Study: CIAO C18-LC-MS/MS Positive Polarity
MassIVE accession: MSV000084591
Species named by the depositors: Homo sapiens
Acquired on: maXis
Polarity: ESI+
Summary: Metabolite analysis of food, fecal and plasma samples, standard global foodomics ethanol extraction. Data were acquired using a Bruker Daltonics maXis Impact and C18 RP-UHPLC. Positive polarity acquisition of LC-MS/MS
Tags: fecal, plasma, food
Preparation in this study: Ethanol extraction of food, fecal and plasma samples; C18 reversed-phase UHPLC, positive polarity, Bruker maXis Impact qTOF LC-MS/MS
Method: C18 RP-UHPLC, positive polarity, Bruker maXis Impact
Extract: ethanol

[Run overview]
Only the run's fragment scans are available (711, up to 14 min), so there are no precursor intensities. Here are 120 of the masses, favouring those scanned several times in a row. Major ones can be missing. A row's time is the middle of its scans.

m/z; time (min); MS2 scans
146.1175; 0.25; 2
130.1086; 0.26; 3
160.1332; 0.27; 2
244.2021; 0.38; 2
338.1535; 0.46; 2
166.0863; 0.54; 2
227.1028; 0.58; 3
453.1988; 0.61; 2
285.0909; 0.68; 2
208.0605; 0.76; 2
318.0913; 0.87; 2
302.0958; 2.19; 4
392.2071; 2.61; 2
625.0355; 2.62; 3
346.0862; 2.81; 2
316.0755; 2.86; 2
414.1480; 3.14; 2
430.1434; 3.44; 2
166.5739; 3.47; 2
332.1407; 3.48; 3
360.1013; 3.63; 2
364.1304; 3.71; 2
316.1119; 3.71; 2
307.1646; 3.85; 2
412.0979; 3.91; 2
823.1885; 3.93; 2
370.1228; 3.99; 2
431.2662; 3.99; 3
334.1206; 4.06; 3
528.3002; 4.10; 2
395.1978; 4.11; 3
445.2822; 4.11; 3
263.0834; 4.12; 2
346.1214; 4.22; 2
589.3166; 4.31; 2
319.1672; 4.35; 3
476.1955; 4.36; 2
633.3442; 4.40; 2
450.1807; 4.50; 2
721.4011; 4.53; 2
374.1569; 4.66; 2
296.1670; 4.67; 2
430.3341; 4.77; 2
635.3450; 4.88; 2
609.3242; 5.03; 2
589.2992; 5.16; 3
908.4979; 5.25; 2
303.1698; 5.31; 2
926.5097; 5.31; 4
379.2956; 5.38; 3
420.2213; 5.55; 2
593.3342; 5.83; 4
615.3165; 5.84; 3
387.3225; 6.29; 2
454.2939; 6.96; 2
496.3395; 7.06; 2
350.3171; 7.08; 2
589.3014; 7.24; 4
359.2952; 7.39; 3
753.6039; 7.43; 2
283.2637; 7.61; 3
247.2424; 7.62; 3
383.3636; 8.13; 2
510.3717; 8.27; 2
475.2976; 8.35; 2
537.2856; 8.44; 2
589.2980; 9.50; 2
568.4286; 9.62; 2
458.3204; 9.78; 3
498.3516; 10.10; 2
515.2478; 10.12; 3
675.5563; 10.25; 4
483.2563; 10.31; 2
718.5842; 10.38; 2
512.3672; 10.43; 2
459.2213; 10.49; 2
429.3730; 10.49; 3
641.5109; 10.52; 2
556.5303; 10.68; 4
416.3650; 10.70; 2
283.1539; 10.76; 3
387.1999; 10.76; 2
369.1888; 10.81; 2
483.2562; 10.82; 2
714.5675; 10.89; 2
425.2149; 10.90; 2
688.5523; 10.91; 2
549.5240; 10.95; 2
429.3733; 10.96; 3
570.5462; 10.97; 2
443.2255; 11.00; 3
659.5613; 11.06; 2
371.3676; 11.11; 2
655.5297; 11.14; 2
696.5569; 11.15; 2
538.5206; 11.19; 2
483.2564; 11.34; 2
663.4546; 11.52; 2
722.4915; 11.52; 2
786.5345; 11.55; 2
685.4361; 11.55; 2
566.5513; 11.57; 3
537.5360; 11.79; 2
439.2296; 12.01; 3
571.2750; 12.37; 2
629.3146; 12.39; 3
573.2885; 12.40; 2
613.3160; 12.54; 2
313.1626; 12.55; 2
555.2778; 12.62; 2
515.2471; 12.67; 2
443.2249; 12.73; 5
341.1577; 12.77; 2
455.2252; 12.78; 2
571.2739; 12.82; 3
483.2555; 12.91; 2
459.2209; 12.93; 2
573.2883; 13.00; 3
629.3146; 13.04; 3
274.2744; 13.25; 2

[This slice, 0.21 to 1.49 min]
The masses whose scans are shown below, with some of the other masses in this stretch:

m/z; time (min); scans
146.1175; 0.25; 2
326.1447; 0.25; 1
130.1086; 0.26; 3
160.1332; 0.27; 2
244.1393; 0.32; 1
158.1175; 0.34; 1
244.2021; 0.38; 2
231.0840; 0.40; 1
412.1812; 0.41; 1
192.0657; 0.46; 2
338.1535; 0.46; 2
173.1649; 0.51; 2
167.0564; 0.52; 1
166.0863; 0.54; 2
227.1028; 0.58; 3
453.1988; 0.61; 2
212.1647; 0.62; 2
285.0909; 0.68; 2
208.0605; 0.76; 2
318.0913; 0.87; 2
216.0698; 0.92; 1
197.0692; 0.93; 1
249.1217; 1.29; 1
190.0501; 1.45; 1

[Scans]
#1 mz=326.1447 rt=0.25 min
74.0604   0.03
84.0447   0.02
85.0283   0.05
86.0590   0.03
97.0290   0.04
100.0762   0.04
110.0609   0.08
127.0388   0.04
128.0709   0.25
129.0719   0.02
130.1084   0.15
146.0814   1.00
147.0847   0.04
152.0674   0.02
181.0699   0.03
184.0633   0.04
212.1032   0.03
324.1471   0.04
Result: Likely formula C12H23NO9 ([M+H]+, ion C12H24NO9+).
Ranked candidates for C12H23NO9 [M+H]+:
4-O-Glucopyranosylmoranoline, OCC1NCC(O)C(O)C1OC1OC(CO)C(O)C(O)C1O, p=0.16
OCC1OC(OCC2NCC(O)C(O)C2O)C(O)C(O)C1O, p=0.10
CC1OC(OC2C(CO)OC(O)C(O)C2O)C(O)C(O)C1N, p=0.07
OCC1CNC(O)C(OC2OC(CO)C(O)C(O)C2O)C1O, p=0.06
OCC1OC(OC2C(O)CNCC(O)C2O)C(O)C(O)C1O, p=0.05
none of these, p=0.56
Peak formulas, by exact mass:
85.0283: C4H5O2+
110.0609: C6H8NO+
128.0709: C6H10NO2+
146.0814: C6H12NO3+

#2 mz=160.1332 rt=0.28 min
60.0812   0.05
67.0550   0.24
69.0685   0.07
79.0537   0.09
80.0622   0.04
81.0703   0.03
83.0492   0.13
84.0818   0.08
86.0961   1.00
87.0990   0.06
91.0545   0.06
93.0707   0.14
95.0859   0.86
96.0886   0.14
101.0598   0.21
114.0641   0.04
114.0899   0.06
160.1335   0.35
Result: Composition C8H18NO2+; not identified further. This scan alone may not settle the call.
Ranked candidates for C8H18NO2 [M]+:
(2-hydroxy-4-oxopentyl)-trimethylazanium, CC(=O)CC(O)C[N+](C)(C)C, p=0.28
none of these, p=0.72
Peak formulas, by exact mass:
60.0812: C3H10N+
67.0550: C5H7+
79.0537: C6H7+
83.0492: C5H7O+
86.0961: C5H12N+ loss of C3H6O2
93.0707: C7H9+
95.0859: C7H11+
101.0598: C5H9O2+ loss of C3H9N
160.1335: precursor

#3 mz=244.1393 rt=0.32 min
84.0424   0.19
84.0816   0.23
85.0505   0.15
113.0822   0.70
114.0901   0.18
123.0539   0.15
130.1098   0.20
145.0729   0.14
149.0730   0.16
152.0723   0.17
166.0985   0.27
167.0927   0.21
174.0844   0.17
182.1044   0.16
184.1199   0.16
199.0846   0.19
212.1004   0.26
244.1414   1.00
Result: By mass alone: 167.0927 C7H11N4O+, 113.0822 C4H9N4+.

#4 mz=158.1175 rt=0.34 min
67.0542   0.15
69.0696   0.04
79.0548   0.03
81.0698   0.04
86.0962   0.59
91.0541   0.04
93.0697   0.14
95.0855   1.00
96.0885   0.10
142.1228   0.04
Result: Likely tranexamic acid, NCC1CCC(C(=O)O)CC1 (C8H15NO2, [M+H]+).
Ranked candidates for C8H15NO2 [M+H]+:
tranexamic acid, NCC1CCC(C(=O)O)CC1, p=0.82
none of these, p=0.18
Peak formulas, by exact mass:
67.0542: C5H7+ loss of C3H9NO2
69.0696: C5H9+ loss of C3H7NO2
86.0962: C5H12N+ loss of C3H4O2
91.0541: C7H7+
93.0697: C7H9+
95.0855: C7H11+ loss of CH5NO2

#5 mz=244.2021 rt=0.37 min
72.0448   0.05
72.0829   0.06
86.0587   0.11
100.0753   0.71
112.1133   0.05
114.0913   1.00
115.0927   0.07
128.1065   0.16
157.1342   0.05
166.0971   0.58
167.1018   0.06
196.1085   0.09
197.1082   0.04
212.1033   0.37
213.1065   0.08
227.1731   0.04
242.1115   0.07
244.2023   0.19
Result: By mass alone: 114.0913 C6H12NO+.

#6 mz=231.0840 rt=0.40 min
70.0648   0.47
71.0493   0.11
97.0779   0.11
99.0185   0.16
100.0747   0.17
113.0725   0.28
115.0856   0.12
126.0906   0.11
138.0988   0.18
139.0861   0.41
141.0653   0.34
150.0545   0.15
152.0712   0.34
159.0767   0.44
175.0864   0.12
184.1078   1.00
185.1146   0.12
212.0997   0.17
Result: By mass alone: 159.0767 C6H11N2O3+, 152.0712 C8H10NO2+, 141.0653 C6H9N2O2+, 99.0185 C3H3N2O2+, 71.0493 C4H7O+, 70.0648 C4H8N+.

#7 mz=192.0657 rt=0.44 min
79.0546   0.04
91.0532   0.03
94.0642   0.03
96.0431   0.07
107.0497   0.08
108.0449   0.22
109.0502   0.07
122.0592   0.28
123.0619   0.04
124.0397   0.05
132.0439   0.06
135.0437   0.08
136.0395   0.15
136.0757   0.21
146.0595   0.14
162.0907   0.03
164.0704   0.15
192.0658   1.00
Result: Likely formula C10H9NO3 ([M+H]+, ion C10H10NO3+).
Peak formulas, by exact mass:
79.0546: C6H7+
94.0642: C6H8N+ loss of C4H2O3
107.0497: C7H7O+ loss of C3H3NO2
108.0449: C6H6NO+ loss of C4H4O2
122.0592: C7H8NO+ loss of C3H2O2
124.0397: C6H6NO2+ loss of C4H4O
132.0439: C8H6NO+ loss of C2H4O2
135.0437: C8H7O2+ loss of C2H3NO
136.0395: C7H6NO2+ loss of C3H4O
136.0757: C8H10NO+ loss of C2O2
146.0595: C9H8NO+ loss of CH2O2
164.0704: C9H10NO2+ loss of CO
192.0658: precursor

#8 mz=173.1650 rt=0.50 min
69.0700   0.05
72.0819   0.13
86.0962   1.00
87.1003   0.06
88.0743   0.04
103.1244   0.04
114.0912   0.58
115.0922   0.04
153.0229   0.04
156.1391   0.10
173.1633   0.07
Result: Likely formula C9H20N2O ([M+H]+, ion C9H21N2O+).
Peak formulas, by exact mass:
69.0700: C5H9+
86.0962: C5H12N+ loss of C4H9NO
114.0912: C6H12NO+ loss of C3H9N
156.1391: C9H18NO+ loss of NH3
173.1633: precursor

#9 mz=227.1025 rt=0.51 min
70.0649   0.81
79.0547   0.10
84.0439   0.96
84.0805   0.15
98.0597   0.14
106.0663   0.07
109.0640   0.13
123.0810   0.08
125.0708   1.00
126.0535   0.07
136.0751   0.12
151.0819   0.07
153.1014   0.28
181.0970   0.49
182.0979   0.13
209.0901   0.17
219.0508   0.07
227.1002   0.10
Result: Likely formula C10H14N2O4 ([M+H]+, ion C10H15N2O4+).
Ranked candidates for C10H14N2O4 [M+H]+:
Cyclo(Pro-Glu), O=C(O)CCC1NC(=O)C2CCCN2C1=O, p=0.53
CC(C(=O)O)N1CC(=O)N2CCCC2C1=O, p=0.04
none of these, p=0.43
Peak formulas, by exact mass:
70.0649: C4H8N+
79.0547: C6H7+
84.0439: C4H6NO+
84.0805: C5H10N+
98.0597: C5H8NO+
109.0640: C7H9O+
125.0708: C6H9N2O+
136.0751: C8H10NO+ loss of C2H5NO3
153.1014: C8H13N2O+ loss of C2H2O3
181.0970: C9H13N2O2+ loss of CH2O2
227.1002: precursor

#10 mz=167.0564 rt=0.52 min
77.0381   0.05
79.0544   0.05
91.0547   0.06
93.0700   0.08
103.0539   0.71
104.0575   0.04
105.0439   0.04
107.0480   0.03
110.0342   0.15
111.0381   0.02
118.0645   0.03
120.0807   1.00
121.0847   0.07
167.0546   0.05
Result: Composition C6H7N4O2+; not identified further. Some main peaks are unassigned, so the spectrum may be mixed.

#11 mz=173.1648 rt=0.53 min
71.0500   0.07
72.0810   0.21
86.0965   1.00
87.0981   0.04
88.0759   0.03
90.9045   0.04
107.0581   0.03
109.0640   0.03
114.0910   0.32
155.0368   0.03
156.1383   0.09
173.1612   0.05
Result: Likely formula C9H20N2O ([M+H]+, ion C9H21N2O+).
Peak formulas, by exact mass:
71.0500: C4H7O+
72.0810: C4H10N+
86.0965: C5H12N+ loss of C4H9NO
114.0910: C6H12NO+ loss of C3H9N
156.1383: C9H18NO+ loss of NH3

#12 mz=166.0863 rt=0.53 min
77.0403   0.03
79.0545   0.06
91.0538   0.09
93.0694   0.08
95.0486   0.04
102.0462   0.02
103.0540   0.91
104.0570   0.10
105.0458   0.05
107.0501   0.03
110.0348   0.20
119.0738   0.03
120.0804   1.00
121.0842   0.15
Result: [M+H]+ of Phenylalanine (C9H11NO2); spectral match. c1cccc(CC(N)C(=O)O)c1.
Peak formulas, by exact mass:
79.0545: C6H7+ from *c1ccccc1
91.0538: C7H7+ benzyl/tropylium
93.0694: C7H9+ from *Cc1ccccc1
95.0486: C6H7O+ loss of C3H5NO
103.0540: C8H7+ loss of CH5NO2
120.0804: C8H10N+ phenylalanine immonium

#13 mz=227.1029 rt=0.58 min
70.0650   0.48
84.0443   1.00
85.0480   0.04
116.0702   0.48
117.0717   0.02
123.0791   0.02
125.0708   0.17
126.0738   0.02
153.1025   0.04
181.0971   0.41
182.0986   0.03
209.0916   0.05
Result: PyroGlu-Pro, C10H14N2O4, [M+H]+, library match (level 2). SMILES O=C1CCC(C(=O)N2CCCC2C(=O)O)N1 No standard was run, so an isomer is possible.
Peak formulas, by exact mass:
70.0650: C4H8N+ pyrrolinium (proline/pyrrolidine immonium)
84.0443: C4H6NO+ from *C1CCC(=O)N1
116.0702: C5H10NO2+
125.0708: C6H9N2O+
181.0971: C9H13N2O2+ loss of CH2O2

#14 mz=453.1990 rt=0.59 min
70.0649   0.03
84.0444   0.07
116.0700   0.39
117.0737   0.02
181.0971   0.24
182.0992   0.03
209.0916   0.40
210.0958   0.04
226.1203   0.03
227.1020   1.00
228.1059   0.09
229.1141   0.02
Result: Comes out with scan 13, and together they fit one molecule, C10H14N2O4, as [M+H]+ there and [2M+H]+ here. So this ion is probably C20H29N4O8+.
Peak formulas, by exact mass:
84.0444: C4H6NO+
116.0700: C5H10NO2+
181.0971: C9H13N2O2+
227.1020: C10H15N2O4+

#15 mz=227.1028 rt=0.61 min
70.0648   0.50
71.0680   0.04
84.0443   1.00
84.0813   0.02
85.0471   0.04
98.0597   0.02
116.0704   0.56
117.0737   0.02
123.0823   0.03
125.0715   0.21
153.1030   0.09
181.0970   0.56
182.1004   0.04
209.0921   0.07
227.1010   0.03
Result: Putatively PyroGlu-Pro (C10H14N2O4, [M+H]+): C1CCN(C(=O)C2CCC(=O)N2)C1C(=O)O.
Peak formulas, by exact mass:
70.0648: C4H8N+ pyrrolinium (proline/pyrrolidine immonium)
84.0443: C4H6NO+ from *C1CCC(=O)N1
84.0813: C5H10N+
98.0597: C5H8NO+
116.0704: C5H10NO2+
125.0715: C6H9N2O+
153.1030: C8H13N2O+ loss of C2H2O3
181.0970: C9H13N2O2+ loss of CH2O2
227.1010: precursor

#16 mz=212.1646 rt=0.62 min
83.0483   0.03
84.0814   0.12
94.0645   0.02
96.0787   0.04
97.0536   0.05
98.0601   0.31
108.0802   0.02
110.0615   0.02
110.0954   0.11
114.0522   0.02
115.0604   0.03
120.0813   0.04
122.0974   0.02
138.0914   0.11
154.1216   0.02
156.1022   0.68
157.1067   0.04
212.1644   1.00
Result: Likely formula C12H21NO2 ([M+H]+, ion C12H22NO2+).
Peak formulas, by exact mass:
83.0483: C5H7O+
84.0814: C5H10N+
98.0601: C5H8NO+
110.0954: C7H12N+
138.0914: C8H12NO+ loss of C4H10O
156.1022: C8H14NO2+ loss of C4H8
212.1644: precursor

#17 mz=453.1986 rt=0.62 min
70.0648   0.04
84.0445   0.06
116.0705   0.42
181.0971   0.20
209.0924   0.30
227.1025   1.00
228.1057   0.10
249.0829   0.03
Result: Appears at about the same time as scan 13, and the two masses fit one molecule, C10H14N2O4, as [M+H]+ there and [2M+H]+ here. The ion is then C20H29N4O8+.
Peak formulas, by exact mass:
84.0445: C4H6NO+
116.0705: C5H10NO2+
181.0971: C9H13N2O2+
227.1025: C10H15N2O4+

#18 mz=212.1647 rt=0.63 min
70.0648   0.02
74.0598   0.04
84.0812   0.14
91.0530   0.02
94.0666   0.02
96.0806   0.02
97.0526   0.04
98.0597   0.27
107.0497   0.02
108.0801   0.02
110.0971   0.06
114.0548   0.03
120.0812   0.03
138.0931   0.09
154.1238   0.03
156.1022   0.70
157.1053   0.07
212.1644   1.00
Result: Likely formula C12H21NO2 ([M+H]+, ion C12H22NO2+).
Peak formulas, by exact mass:
74.0598: C3H8NO+
84.0812: C5H10N+
98.0597: C5H8NO+
110.0971: C7H12N+
156.1022: C8H14NO2+ loss of C4H8
212.1644: precursor

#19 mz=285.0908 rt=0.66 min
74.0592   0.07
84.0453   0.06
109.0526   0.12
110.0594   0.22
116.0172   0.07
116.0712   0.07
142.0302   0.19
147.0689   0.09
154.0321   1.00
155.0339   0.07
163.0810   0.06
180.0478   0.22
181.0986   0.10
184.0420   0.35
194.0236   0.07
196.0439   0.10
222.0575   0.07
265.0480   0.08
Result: Best ion formula, uncertain: C12H17N2O4S+.
Peak formulas, by exact mass:
74.0592: C3H8NO+
84.0453: C4H6NO+
109.0526: C6H7NO+•
110.0594: C6H8NO+
116.0172: C4H6NOS+
116.0712: C5H10NO2+
154.0321: C7H8NOS+
180.0478: C9H10NOS+
184.0420: C8H10NO2S+
222.0575: C11H12NO2S+ loss of CH5NO2

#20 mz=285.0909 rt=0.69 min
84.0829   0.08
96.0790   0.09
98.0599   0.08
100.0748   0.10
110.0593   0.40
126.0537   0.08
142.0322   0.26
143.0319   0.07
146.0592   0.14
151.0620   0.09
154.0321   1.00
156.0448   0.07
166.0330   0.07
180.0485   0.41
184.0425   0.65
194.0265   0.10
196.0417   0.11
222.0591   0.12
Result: Best ion formula, uncertain: C12H17N2O4S+.
Ranked candidates for C12H16N2O4S [M+H]+:
Cc1ncc(CO)c(C2NC(C(=O)O)CCS2)c1O, p=0.40
none of these, p=0.60
Peak formulas, by exact mass:
98.0599: C5H8NO+
100.0748: C5H10NO+
110.0593: C6H8NO+
142.0322: C6H8NOS+
146.0592: C9H8NO+
154.0321: C7H8NOS+
156.0448: C10H6NO+
166.0330: C8H8NOS+
180.0485: C9H10NOS+
184.0425: C8H10NO2S+
194.0265: C9H8NO2S+ loss of C3H9NO2
196.0417: C9H10NO2S+ loss of C3H7NO2
222.0591: C11H12NO2S+ loss of CH5NO2

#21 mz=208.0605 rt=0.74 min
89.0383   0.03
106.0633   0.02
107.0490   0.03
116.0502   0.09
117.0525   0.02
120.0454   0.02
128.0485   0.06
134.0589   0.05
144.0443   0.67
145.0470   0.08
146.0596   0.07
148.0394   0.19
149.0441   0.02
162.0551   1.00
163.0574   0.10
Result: Likely formula C10H9NO4 ([M+H]+, ion C10H10NO4+). Class: Indoles and derivatives.
Ranked candidates for C10H9NO4 [M+H]+:
2-(7-hydroxy-2-oxo-1,3-dihydroindol-3-yl)acetic acid, O=C(O)CC1C(=O)Nc2c(O)cccc21, p=0.14
2-(6-hydroxy-2-oxo-1,3-dihydroindol-3-yl)acetic acid, O=C(O)CC1C(=O)Nc2cc(O)ccc21, p=0.05
2-(5-hydroxy-2-oxo-1,3-dihydroindol-3-yl)acetic acid, O=C(O)CC1C(=O)Nc2ccc(O)cc21 (in silico), p=0.03
none of these, p=0.78
Peak formulas, by exact mass:
116.0502: C8H6N+ loss of C2H4O4
128.0485: C9H6N+ loss of CH4O4
144.0443: C9H6NO+ loss of CH2O2 + H2O
146.0596: C9H8NO+ loss of CH2O3
148.0394: C8H6NO2+ loss of C2H4O2
162.0551: C9H8NO2+ loss of CH2O2

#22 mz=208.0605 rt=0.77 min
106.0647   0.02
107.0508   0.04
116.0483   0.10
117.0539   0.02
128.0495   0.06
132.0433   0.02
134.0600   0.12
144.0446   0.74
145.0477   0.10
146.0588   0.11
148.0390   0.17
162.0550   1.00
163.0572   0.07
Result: Likely formula C10H9NO4 ([M+H]+, ion C10H10NO4+).
Ranked candidates for C10H9NO4 [M+H]+:
2-(7-hydroxy-2-oxo-1,3-dihydroindol-3-yl)acetic acid, O=C(O)CC1C(=O)Nc2c(O)cccc21, p=0.14
2-(6-hydroxy-2-oxo-1,3-dihydroindol-3-yl)acetic acid, O=C(O)CC1C(=O)Nc2cc(O)ccc21, p=0.05
2-(5-hydroxy-2-oxo-1,3-dihydroindol-3-yl)acetic acid, O=C(O)CC1C(=O)Nc2ccc(O)cc21 (in silico), p=0.03
none of these, p=0.78
Peak formulas, by exact mass:
128.0495: C9H6N+ loss of CH4O4
134.0600: C8H8NO+ loss of C2H2O3
144.0446: C9H6NO+ loss of CH2O2 + H2O
148.0390: C8H6NO2+ loss of C2H4O2
162.0550: C9H8NO2+ loss of CH2O2

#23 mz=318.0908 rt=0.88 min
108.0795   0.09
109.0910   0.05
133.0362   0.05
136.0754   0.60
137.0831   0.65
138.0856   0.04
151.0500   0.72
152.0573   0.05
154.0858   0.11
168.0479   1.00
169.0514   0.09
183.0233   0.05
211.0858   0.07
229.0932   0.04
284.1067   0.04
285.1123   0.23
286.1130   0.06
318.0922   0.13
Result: Tentative formulas, best first: C15H16N3O3S+, score 0.87. If right, neutral C15H15N3O3S, [M+H]+. If C15H16N3O3S+: assigned ions: 211.0858 C13H11N2O+, 168.0479 C8H10NOS+, 154.0858 C8H12NO2+, 151.0500 C7H7N2O2+, 136.0754 C8H10NO+.

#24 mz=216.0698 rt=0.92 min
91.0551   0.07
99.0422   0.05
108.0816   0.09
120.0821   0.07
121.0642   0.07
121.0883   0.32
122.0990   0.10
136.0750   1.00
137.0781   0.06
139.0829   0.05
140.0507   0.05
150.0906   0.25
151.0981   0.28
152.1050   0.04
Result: Best ion formula, uncertain: C9H14NO3S+. This spectrum alone may not be enough to confirm it.
Peak formulas, by exact mass:
91.0551: C7H7+
108.0816: C7H10N+
121.0642: C8H9O+ loss of CH5NO2S
121.0883: C8H11N+•
136.0750: C8H10NO+ loss of CH4O2S
150.0906: C9H12NO+ loss of H2O2S

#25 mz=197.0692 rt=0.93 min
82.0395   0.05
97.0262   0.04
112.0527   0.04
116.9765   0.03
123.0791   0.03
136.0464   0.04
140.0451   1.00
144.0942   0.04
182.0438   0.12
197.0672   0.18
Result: Unassigned.

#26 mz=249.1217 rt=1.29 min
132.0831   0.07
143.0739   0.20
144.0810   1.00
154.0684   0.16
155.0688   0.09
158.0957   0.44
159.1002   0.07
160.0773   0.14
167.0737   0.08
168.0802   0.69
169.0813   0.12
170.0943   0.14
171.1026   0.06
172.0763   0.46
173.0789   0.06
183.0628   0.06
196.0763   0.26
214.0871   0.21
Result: By mass alone: 158.0957 C11H12N+, 144.0810 C10H10N+.

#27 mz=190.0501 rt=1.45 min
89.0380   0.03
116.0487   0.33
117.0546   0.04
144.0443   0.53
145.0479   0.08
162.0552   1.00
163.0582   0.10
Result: Likely Kynurenic acid, O=C(O)c1cc(=O)c2ccccc2[nH]1 (C10H7NO3, [M+H]+).
Ranked candidates for C10H7NO3 [M+H]+:
Kynurenic acid, O=C(O)c1cc(=O)c2ccccc2[nH]1, p=0.79
8-hydroxy-2-quinolinecarboxylic acid, O=C(O)c1ccc2cccc(O)c2n1, p=0.05
none of these, p=0.16
Peak formulas, by exact mass:
116.0487: C8H6N+ loss of C2H2O3
144.0443: C9H6NO+ loss of CH2O2
162.0552: C9H8NO2+ loss of CO

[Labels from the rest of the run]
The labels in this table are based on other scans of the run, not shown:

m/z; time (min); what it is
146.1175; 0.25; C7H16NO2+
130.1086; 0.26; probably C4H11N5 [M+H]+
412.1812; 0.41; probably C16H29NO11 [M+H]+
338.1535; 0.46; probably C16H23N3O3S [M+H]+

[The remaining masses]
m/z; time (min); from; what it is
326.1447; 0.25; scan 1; probably C12H23NO9 [M+H]+
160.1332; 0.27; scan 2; probably C8H18NO2+
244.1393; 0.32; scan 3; unknown
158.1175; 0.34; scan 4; likely tranexamic acid, C8H15NO2 [M+H]+
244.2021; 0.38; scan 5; unknown
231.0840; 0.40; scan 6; unknown
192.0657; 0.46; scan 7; probably C10H9NO3 [M+H]+
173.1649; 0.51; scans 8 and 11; probably C9H20N2O [M+H]+
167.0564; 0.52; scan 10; probably C6H7N4O2+ (the spectrum may be mixed)
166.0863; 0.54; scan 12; putatively Phenylalanine, C9H11NO2 [M+H]+
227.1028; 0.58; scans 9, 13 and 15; putatively PyroGlu-Pro, C10H14N2O4 [M+H]+
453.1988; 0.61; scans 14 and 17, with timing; probably [2M+H]+ of the molecule that gives 227.1028 (putatively PyroGlu-Pro)
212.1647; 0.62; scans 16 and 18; probably C12H21NO2 [M+H]+
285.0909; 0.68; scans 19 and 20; tentatively C12H17N2O4S+
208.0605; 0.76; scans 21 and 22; probably C10H9NO4 [M+H]+
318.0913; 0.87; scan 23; unknown
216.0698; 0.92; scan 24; tentatively C9H14NO3S+
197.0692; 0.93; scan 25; unknown
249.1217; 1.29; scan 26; unknown
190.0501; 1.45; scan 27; likely Kynurenic acid, C10H7NO3 [M+H]+

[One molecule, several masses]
- At 0.58 min, 2 masses probably come from one molecule, putatively PyroGlu-Pro (C10H14N2O4): 227.1028 [M+H]+ and 453.1988 [2M+H]+.